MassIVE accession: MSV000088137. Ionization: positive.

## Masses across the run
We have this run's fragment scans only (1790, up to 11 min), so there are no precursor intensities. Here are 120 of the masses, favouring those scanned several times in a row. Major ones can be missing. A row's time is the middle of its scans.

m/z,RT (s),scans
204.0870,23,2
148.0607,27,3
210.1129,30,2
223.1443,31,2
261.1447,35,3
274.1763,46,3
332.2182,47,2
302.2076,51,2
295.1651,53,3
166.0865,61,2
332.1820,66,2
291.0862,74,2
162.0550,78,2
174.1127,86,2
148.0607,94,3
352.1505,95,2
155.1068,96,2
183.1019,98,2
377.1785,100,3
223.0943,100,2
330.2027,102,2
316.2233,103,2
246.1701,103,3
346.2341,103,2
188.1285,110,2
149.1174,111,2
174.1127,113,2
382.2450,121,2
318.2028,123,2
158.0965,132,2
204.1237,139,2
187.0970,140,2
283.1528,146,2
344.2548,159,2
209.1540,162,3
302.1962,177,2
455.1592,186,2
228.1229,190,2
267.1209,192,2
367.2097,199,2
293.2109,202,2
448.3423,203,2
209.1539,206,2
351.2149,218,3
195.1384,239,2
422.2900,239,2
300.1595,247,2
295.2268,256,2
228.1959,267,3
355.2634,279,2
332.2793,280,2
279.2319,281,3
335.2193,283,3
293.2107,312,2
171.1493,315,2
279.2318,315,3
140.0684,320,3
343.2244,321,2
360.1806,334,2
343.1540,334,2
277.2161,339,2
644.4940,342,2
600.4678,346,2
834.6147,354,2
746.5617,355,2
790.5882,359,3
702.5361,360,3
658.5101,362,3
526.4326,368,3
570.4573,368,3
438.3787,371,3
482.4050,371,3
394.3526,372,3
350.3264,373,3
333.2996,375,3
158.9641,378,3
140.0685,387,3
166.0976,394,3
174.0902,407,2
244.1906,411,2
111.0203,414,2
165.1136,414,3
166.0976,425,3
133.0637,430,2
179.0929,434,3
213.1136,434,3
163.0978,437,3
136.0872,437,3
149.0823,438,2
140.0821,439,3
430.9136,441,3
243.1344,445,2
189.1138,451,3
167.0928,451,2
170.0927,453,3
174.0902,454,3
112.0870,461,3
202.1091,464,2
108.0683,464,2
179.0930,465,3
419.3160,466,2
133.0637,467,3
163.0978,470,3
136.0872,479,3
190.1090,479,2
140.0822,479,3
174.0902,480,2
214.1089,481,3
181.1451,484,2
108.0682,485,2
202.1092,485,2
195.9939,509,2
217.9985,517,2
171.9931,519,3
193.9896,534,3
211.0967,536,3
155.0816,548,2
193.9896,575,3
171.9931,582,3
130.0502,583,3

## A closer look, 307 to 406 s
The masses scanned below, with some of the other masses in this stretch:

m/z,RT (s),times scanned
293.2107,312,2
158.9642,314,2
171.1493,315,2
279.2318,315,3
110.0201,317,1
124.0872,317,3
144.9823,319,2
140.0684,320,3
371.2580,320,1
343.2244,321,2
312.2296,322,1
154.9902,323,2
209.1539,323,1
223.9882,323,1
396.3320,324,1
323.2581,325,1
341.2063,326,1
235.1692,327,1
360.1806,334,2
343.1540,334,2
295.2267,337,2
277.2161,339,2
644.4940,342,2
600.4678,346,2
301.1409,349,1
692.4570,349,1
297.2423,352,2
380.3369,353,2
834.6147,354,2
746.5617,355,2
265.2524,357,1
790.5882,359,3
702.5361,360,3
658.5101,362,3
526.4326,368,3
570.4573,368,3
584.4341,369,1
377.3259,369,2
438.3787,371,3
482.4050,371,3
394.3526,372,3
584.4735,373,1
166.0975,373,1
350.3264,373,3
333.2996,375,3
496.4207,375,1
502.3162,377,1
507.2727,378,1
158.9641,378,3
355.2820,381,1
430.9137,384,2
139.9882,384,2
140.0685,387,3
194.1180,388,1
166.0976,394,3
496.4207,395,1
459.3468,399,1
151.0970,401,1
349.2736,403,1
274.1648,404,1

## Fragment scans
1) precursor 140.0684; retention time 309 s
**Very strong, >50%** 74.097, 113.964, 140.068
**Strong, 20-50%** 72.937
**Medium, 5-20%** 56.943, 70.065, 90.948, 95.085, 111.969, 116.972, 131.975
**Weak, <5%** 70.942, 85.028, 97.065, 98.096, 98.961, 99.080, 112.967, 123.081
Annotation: Small ions: 70.065 C4H8N+.

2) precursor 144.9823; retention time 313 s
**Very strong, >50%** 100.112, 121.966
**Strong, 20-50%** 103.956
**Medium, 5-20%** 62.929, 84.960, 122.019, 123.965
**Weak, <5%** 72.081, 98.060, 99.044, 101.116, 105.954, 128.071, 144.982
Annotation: Likely inorganic or metal-containing ion. This scan alone may not settle the call. (p = 0.78)

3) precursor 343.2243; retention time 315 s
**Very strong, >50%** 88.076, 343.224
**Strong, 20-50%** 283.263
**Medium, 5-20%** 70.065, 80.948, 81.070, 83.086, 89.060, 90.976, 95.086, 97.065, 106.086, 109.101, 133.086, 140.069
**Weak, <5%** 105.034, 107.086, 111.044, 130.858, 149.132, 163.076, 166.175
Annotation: Small ions: 149.132 C11H17+, 133.086 C6H13O3+, 111.044 C6H7O2+, 109.101 C8H13+, 106.086 C4H12NO2+, 97.065 C6H9O+, 95.086 C7H11+, 89.060 C4H9O2+, 88.076 C4H10NO+, 83.086 C6H11+, 81.070 C6H9+, 70.065 C4H8N+.

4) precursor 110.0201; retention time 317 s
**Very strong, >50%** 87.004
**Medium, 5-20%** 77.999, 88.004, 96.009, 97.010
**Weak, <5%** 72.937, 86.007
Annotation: Likely inorganic or metal-containing ion. (p = 0.91)

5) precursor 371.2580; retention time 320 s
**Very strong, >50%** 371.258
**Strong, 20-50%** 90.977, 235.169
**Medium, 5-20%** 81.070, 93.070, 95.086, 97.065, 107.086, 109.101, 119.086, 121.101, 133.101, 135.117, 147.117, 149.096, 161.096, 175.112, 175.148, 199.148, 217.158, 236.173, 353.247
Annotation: [M+H]+ of C24H34O3; best candidate, uncertain: 3-oxochola-4,6-dien-24-oate, CC(CCC(=O)O)C1CCC2C3C=CC4=CC(=O)CCC4(C)C3CCC12C. (p = 0.54). Class: Steroids and steroid derivatives.
Assigned peaks:
  81.070 = C6H9+
  93.070 = C7H9+
  95.086 = C7H11+
  97.065 = C6H9O+
  107.086 = C8H11+
  109.101 = C8H13+
  119.086 = C9H11+
  121.101 = C9H13+
  133.101 = C10H13+
  135.117 = C10H15+
  147.117 = C11H15+
  149.096 = C10H13O+
  161.096 = C11H13O+
  175.112 = C12H15O+
  175.148 = C13H19+
  199.148 = C15H19+
  217.158 = C15H21O+
  235.169 = C15H23O2+
  353.247 = C24H33O2+
  371.258 = C24H35O3+ precursor
Ranked candidates for C24H34O3 [M+H]+:
  3-oxochola-4,6-dien-24-oate, CC(CCC(=O)O)C1CCC2C3C=CC4=CC(=O)CCC4(C)C3CCC12C 0.54
  C=CCC1CC2=CC(=O)CCC2(C)C2CCC3(C)C(CC(=O)O)CCC3C12 0.10
  CC(CC(=O)O)C1CCC2C3C=CC4=CC(=O)CC(C)C4(C)C3CCC12C 0.07
  CC(CCC(=O)O)C1CCC2C3C(=O)C=C4C=CCCC4(C)C3CCC12C (in silico) 0.03
  other 0.26

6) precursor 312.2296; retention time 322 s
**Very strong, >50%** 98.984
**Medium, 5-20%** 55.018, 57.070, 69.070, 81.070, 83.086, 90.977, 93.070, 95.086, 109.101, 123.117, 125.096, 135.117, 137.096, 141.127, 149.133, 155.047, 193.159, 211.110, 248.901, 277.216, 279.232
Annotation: Tentative composition C14H35NO4P+. (p = 0.51).
Assigned peaks:
  55.018 = C3H3O+
  57.070 = C4H9+
  69.070 = C5H9+
  81.070 = C6H9+
  83.086 = C6H11+
  93.070 = C7H9+
  95.086 = C7H11+
  98.984 = H4O4P+
  109.101 = C8H13+
  123.117 = C9H15+
  125.096 = C8H13O+
  135.117 = C10H15+
  137.096 = C9H13O+
  141.127 = C9H17O+
  149.133 = C11H17+
  155.047 = C4H12O4P+
  193.159 = C13H21O+
  211.110 = C8H20O4P+

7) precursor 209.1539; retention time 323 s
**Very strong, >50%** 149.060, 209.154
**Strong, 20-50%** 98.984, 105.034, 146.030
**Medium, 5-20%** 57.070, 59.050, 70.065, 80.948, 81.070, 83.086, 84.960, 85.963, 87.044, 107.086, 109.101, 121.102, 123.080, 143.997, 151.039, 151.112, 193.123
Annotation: Small ions: 151.112 C10H15O+, 123.080 C8H11O+, 121.102 C9H13+, 109.101 C8H13+, 107.086 C8H11+, 87.044 C4H7O2+, 83.086 C6H11+, 81.070 C6H9+, 59.050 C3H7O+, 57.070 C4H9+.

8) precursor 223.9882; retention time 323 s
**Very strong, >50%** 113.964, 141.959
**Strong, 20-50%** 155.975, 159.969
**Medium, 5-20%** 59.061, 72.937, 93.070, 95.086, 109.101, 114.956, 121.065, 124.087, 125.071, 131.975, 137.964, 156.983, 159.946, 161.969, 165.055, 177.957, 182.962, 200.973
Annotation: Likely inorganic or metal-containing ion. (p = 0.80)

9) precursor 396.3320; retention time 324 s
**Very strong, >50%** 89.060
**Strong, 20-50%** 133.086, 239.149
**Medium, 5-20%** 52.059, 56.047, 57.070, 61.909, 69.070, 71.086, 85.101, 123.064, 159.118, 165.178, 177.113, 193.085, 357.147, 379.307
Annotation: [M+NH4]+ of C20H42O6; a weak lead is 2-[2-[2-[2-(2-decoxyethoxy)ethoxy]ethoxy]ethoxy]ethanol, CCCCCCCCCCOCCOCCOCCOCCOCCO or something close to it. (p = 0.65). Class: Organooxygen compounds.
Assigned peaks:
  57.070 = C4H9+
  69.070 = C5H9+
  71.086 = C5H11+
  85.101 = C6H13+
  89.060 = C4H9O2+
  133.086 = C6H13O3+
  159.118 = C12H15+
  177.113 = C8H17O4+
  239.149 = C10H23O6+
  379.307 = C20H43O6+

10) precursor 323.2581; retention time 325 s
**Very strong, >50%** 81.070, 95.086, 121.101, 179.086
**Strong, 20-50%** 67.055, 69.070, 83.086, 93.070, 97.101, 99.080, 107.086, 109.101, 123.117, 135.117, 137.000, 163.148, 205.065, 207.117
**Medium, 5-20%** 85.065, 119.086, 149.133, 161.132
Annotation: The ion is C20H35O3+. (p = 1.00).
Assigned peaks:
  67.055 = C5H7+
  69.070 = C5H9+
  81.070 = C6H9+
  83.086 = C6H11+
  85.065 = C5H9O+
  93.070 = C7H9+
  95.086 = C7H11+
  97.101 = C7H13+
  99.080 = C6H11O+
  107.086 = C8H11+
  109.101 = C8H13+
  119.086 = C9H11+
  121.101 = C9H13+
  123.117 = C9H15+
  135.117 = C10H15+
  149.133 = C11H17+
  161.132 = C12H17+
  163.148 = C12H19+

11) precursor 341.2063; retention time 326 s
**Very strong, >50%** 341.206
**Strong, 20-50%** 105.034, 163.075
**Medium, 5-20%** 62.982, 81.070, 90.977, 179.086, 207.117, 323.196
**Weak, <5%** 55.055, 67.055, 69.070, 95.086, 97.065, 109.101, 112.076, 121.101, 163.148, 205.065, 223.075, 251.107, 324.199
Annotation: Tentative composition C17H29N2O5+. This spectrum alone may not be enough to confirm it. (p = 0.51).
Assigned peaks:
  55.055 = C4H7+
  67.055 = C5H7+
  69.070 = C5H9+
  81.070 = C6H9+
  95.086 = C7H11+
  97.065 = C6H9O+
  105.034 = C7H5O+
  109.101 = C8H13+
  112.076 = C6H10NO+
  121.101 = C9H13+
  163.075 = C10H11O2+
  163.148 = C12H19+
  179.086 = C14H11+
  207.117 = C16H15+
  341.206 = C17H29N2O5+ precursor

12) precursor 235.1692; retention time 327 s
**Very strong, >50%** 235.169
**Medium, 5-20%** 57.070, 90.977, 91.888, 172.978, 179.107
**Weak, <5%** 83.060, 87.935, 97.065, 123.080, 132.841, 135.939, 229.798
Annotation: Ion C15H23O2+, likely [M+H]+ of C15H22O2; structure open.

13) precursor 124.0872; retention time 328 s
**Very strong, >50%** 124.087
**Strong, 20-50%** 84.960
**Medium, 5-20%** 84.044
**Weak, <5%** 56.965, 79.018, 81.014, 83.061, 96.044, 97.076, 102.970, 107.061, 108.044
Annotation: Tentative composition C6H10N3+. Possibly formed in the source.

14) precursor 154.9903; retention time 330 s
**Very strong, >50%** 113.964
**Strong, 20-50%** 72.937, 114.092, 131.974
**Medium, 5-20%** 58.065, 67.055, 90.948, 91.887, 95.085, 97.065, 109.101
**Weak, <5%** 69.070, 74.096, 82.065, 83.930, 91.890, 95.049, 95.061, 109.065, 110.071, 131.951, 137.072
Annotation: Likely iron adduct ion: FeC4H7N2O+. (p = 0.96)

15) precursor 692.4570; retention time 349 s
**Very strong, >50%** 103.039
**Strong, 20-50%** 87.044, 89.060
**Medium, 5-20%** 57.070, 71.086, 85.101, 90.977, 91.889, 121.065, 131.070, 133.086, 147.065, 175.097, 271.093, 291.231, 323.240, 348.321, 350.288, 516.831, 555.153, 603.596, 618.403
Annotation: [M+NH4]+ of C35H62O12; a weak lead is CCCCCCCCCc1ccc(OCCOCCOCCOCCOCCOCCOCCOCCOCCOCC(=O)O)cc1 or something close to it. (p = 0.52).
Assigned peaks:
  57.070 = C4H9+
  71.086 = C5H11+
  85.101 = C6H13+
  87.044 = C4H7O2+
  89.060 = C4H9O2+
  103.039 = C4H7O3+
  121.065 = C8H9O+
  131.070 = C6H11O3+
  133.086 = C6H13O3+
  147.065 = C6H11O4+
  175.097 = C8H15O4+
  291.231 = C19H31O2+
Ranked candidates for C35H62O12 [M+NH4]+:
  CCCCCCCCCc1ccc(OCCOCCOCCOCCOCCOCCOCCOCCOCCOCC(=O)O)cc1 0.42
  CCC(C)CCC(CC)c1ccc(OCCOCCOCCOCCOCCOCCOCCOCCOCCOCC(=O)O)cc1 0.06
  other 0.52

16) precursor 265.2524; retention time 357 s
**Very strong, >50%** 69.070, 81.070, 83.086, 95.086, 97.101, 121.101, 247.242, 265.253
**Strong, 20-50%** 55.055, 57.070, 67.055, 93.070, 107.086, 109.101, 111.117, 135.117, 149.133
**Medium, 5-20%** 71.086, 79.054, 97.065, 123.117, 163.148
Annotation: The ion is C18H33O+. (p = 1.00). Class: Fatty Acyls.
Assigned peaks:
  55.055 = C4H7+
  57.070 = C4H9+
  67.055 = C5H7+
  69.070 = C5H9+
  71.086 = C5H11+
  79.054 = C6H7+
  81.070 = C6H9+
  83.086 = C6H11+
  93.070 = C7H9+
  95.086 = C7H11+
  97.065 = C6H9O+
  97.101 = C7H13+
  107.086 = C8H11+
  109.101 = C8H13+
  111.117 = C8H15+
  121.101 = C9H13+
  123.117 = C9H15+
  135.117 = C10H15+
  149.133 = C11H17+
  163.148 = C12H19+
  247.242 = C18H31+
  265.253 = C18H33O+ precursor

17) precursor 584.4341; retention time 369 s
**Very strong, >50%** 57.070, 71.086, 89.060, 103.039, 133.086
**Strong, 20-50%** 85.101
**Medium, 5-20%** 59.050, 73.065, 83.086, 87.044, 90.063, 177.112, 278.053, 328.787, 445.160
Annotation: Ion C29H62NO10+, likely [M+NH4]+ of C29H58O10; structure open. (p = 0.97). Class: Carboxylic acids and derivatives.
Assigned peaks:
  57.070 = C4H9+
  59.050 = C3H7O+
  71.086 = C5H11+
  73.065 = C4H9O+
  83.086 = C6H11+
  85.101 = C6H13+
  87.044 = C4H7O2+
  89.060 = C4H9O2+
  103.039 = C4H7O3+
  133.086 = C6H13O3+
  177.112 = C8H17O4+
Ranked candidates for C29H58O10 [M+NH4]+:
  CCCCCCCCCCCCCOCCOCCOCCOCCOCCOCCOCCOCC(=O)O 0.50
  other 0.50

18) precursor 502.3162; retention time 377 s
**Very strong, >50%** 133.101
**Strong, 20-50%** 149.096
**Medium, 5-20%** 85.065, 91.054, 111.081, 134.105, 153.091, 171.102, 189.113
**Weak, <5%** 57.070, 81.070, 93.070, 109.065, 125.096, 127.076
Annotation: C29H40O6, [M+NH4]+: CCCc1ccc(C2OC(C(O)CO)C3OC(c4ccc(CCC)cc4)OC(CCC)C3O2)cc1 or an isomer (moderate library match). Belongs to Benzenoids > Benzene and substituted derivatives.
Assigned peaks:
  85.065 = C5H9O+
  91.054 = C7H7+
  109.065 = C7H9O+
  133.101 = C10H13+
  149.096 = C10H13O+
  153.091 = C9H13O2+
  171.102 = C9H15O3+
  189.113 = C9H17O4+

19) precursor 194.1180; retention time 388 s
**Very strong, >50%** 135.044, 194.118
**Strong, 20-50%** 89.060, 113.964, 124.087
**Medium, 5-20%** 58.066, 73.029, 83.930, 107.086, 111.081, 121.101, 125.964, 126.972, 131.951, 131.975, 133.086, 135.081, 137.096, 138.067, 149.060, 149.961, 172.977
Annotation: The ion is C11H16NO2+. (p = 0.99).
Assigned peaks:
  58.066 = C3H8N+
  73.029 = C3H5O2+
  107.086 = C8H11+
  111.081 = C7H11O+
  121.101 = C9H13+
  135.044 = C8H7O2+
  135.081 = C9H11O+
  137.096 = C9H13O+
  138.067 = C8H10O2+•
  149.060 = C9H9O2+
  194.118 = C11H16NO2+ precursor

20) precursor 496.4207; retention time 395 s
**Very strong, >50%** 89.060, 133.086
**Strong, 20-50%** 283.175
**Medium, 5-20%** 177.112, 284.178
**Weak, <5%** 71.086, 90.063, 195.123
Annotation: Ion C26H58NO7+, likely [M+NH4]+ of C26H54O7; structure open. (p = 0.90). Class: Organooxygen compounds.
Assigned peaks:
  283.175 = C12H27O7+

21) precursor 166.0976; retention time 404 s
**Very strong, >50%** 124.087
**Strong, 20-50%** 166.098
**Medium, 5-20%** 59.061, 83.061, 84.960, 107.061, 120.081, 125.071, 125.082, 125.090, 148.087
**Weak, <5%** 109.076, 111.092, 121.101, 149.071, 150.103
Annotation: Ion C8H12N3O+, likely [M+H]+ of C8H11N3O; structure open. (p = 0.87).
Assigned peaks:
  59.061 = C2H7N2+
  83.061 = C4H7N2+
  107.061 = C6H7N2+
  124.087 = C6H10N3+
  125.071 = C6H9N2O+
  148.087 = C8H10N3+
  166.098 = C8H12N3O+ precursor
Ranked candidates for C8H11N3O [M+H]+:
  N-(2,5-dimethylpyrimidin-4-yl)acetamide, CC(=O)Nc1nc(C)ncc1C (in silico) 0.09
  CC(=O)Nc1cnc(C)nc1C (in silico) 0.04
  CC(=O)Nc1nc(C)cnc1C (in silico) 0.04
  other 0.83

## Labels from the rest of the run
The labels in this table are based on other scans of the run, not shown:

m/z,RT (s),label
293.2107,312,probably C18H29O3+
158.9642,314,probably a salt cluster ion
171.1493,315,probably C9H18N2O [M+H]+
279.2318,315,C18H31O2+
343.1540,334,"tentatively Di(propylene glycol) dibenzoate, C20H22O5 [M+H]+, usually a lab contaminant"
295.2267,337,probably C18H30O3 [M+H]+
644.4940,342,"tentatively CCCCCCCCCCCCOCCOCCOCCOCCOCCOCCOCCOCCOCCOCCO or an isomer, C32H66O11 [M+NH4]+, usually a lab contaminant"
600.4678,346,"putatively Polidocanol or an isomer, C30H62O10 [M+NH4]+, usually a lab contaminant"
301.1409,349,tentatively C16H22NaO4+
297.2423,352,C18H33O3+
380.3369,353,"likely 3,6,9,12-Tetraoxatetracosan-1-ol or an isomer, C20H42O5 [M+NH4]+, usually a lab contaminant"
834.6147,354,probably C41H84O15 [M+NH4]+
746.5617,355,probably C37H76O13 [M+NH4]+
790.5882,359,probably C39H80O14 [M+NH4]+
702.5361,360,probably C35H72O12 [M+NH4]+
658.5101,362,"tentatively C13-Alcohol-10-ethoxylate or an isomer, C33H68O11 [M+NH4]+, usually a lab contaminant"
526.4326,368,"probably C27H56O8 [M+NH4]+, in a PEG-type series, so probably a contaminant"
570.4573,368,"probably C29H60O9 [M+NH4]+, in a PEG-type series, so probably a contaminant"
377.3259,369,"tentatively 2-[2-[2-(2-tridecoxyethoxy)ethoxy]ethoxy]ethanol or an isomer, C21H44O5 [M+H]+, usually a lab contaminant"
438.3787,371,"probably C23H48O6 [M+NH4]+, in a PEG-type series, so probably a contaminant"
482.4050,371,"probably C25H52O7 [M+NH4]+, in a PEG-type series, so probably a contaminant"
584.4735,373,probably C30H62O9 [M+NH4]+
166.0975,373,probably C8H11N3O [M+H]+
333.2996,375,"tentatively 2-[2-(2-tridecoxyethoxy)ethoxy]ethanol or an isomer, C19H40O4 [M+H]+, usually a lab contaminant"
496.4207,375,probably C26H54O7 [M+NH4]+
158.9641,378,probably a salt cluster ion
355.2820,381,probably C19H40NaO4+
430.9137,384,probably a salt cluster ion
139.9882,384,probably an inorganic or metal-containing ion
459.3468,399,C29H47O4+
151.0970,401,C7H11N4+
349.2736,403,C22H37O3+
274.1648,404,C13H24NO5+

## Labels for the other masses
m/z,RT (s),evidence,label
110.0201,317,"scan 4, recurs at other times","probably an inorganic or metal-containing ion (perhaps background, or a peak's tail)"
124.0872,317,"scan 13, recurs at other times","tentatively C6H10N3+ (perhaps background, or a peak's tail)"
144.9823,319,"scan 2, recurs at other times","probably an inorganic or metal-containing ion (perhaps background, or a peak's tail)"
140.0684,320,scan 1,unlabelled
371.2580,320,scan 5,"tentatively 3-oxochola-4,6-dien-24-oate, C24H34O3 [M+H]+"
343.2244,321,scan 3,unlabelled
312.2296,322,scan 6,tentatively C14H35NO4P+
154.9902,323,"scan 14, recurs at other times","probably an iron adduct ion (perhaps background, or a peak's tail)"
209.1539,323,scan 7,unlabelled
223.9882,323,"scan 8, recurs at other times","probably an inorganic or metal-containing ion (perhaps background, or a peak's tail)"
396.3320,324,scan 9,"tentatively 2-[2-[2-[2-(2-decoxyethoxy)ethoxy]ethoxy]ethoxy]ethanol or an isomer, C20H42O6 [M+NH4]+, usually a lab contaminant"
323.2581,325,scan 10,C20H35O3+
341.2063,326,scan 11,tentatively C17H29N2O5+
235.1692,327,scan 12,probably C15H22O2 [M+H]+
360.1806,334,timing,"probably [M+NH4]+ of the molecule that gives 343.1540 (tentatively Di(propylene glycol) dibenzoate), usually a lab contaminant"
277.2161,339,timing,probably [M+H-H2O]+ of the molecule that gives 295.2267 (C18H30O3)
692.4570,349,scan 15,"tentatively CCCCCCCCCc1ccc(OCCOCCOCCOCCOCCOCCOCCOCCOCCOCC(=O)O)cc1 or an isomer, C35H62O12 [M+NH4]+, usually a lab contaminant"
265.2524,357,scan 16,C18H33O+
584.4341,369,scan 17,probably C29H58O10 [M+NH4]+
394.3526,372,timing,"probably [M+NH4]+ of the molecule that gives 377.3259 (C21H44O5), usually a lab contaminant"
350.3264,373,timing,"probably [M+NH4]+ of the molecule that gives 333.2996 (tentatively 2-[2-(2-tridecoxyethoxy)ethoxy]ethanol or an isomer), usually a lab contaminant"
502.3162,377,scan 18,"tentatively CCCc1ccc(C2OC(C(O)CO)C3OC(c4ccc(CCC)cc4)OC(CCC)C3O2)cc1 or an isomer, C29H40O6 [M+NH4]+"
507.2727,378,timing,probably [M+Na]+ of the molecule that gives 502.3162 (C29H40O6)
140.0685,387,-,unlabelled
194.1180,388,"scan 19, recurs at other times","C11H16NO2+ (perhaps background, or a peak's tail)"
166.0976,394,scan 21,probably C8H11N3O [M+H]+
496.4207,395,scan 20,probably C26H54O7 [M+NH4]+

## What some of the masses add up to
- At 334 s, 2 masses probably come from one molecule, tentatively Di(propylene glycol) dibenzoate (C20H22O5), usually a lab contaminant: 343.1540 [M+H]+ and 360.1806 [M+NH4]+.
- At 337 s, 2 masses probably come from one molecule, C18H30O3: 295.2267 [M+H]+ and 277.2161 [M+H-H2O]+.
- At 369 s, 2 masses probably come from one molecule, tentatively 2-[2-[2-(2-tridecoxyethoxy)ethoxy]ethoxy]ethanol or an isomer (C21H44O5), usually a lab contaminant: 377.3259 [M+H]+ and 394.3526 [M+NH4]+.
- At 375 s, 2 masses probably come from one molecule, tentatively 2-[2-(2-tridecoxyethoxy)ethoxy]ethanol or an isomer (C19H40O4), usually a lab contaminant: 333.2996 [M+H]+ and 350.3264 [M+NH4]+.
- At 377 s, 2 masses probably come from one molecule, tentatively CCCc1ccc(C2OC(C(O)CO)C3OC(c4ccc(CCC)cc4)OC(CCC)C3O2)cc1 or an isomer (C29H40O6): 502.3162 [M+NH4]+ and 507.2727 [M+Na]+.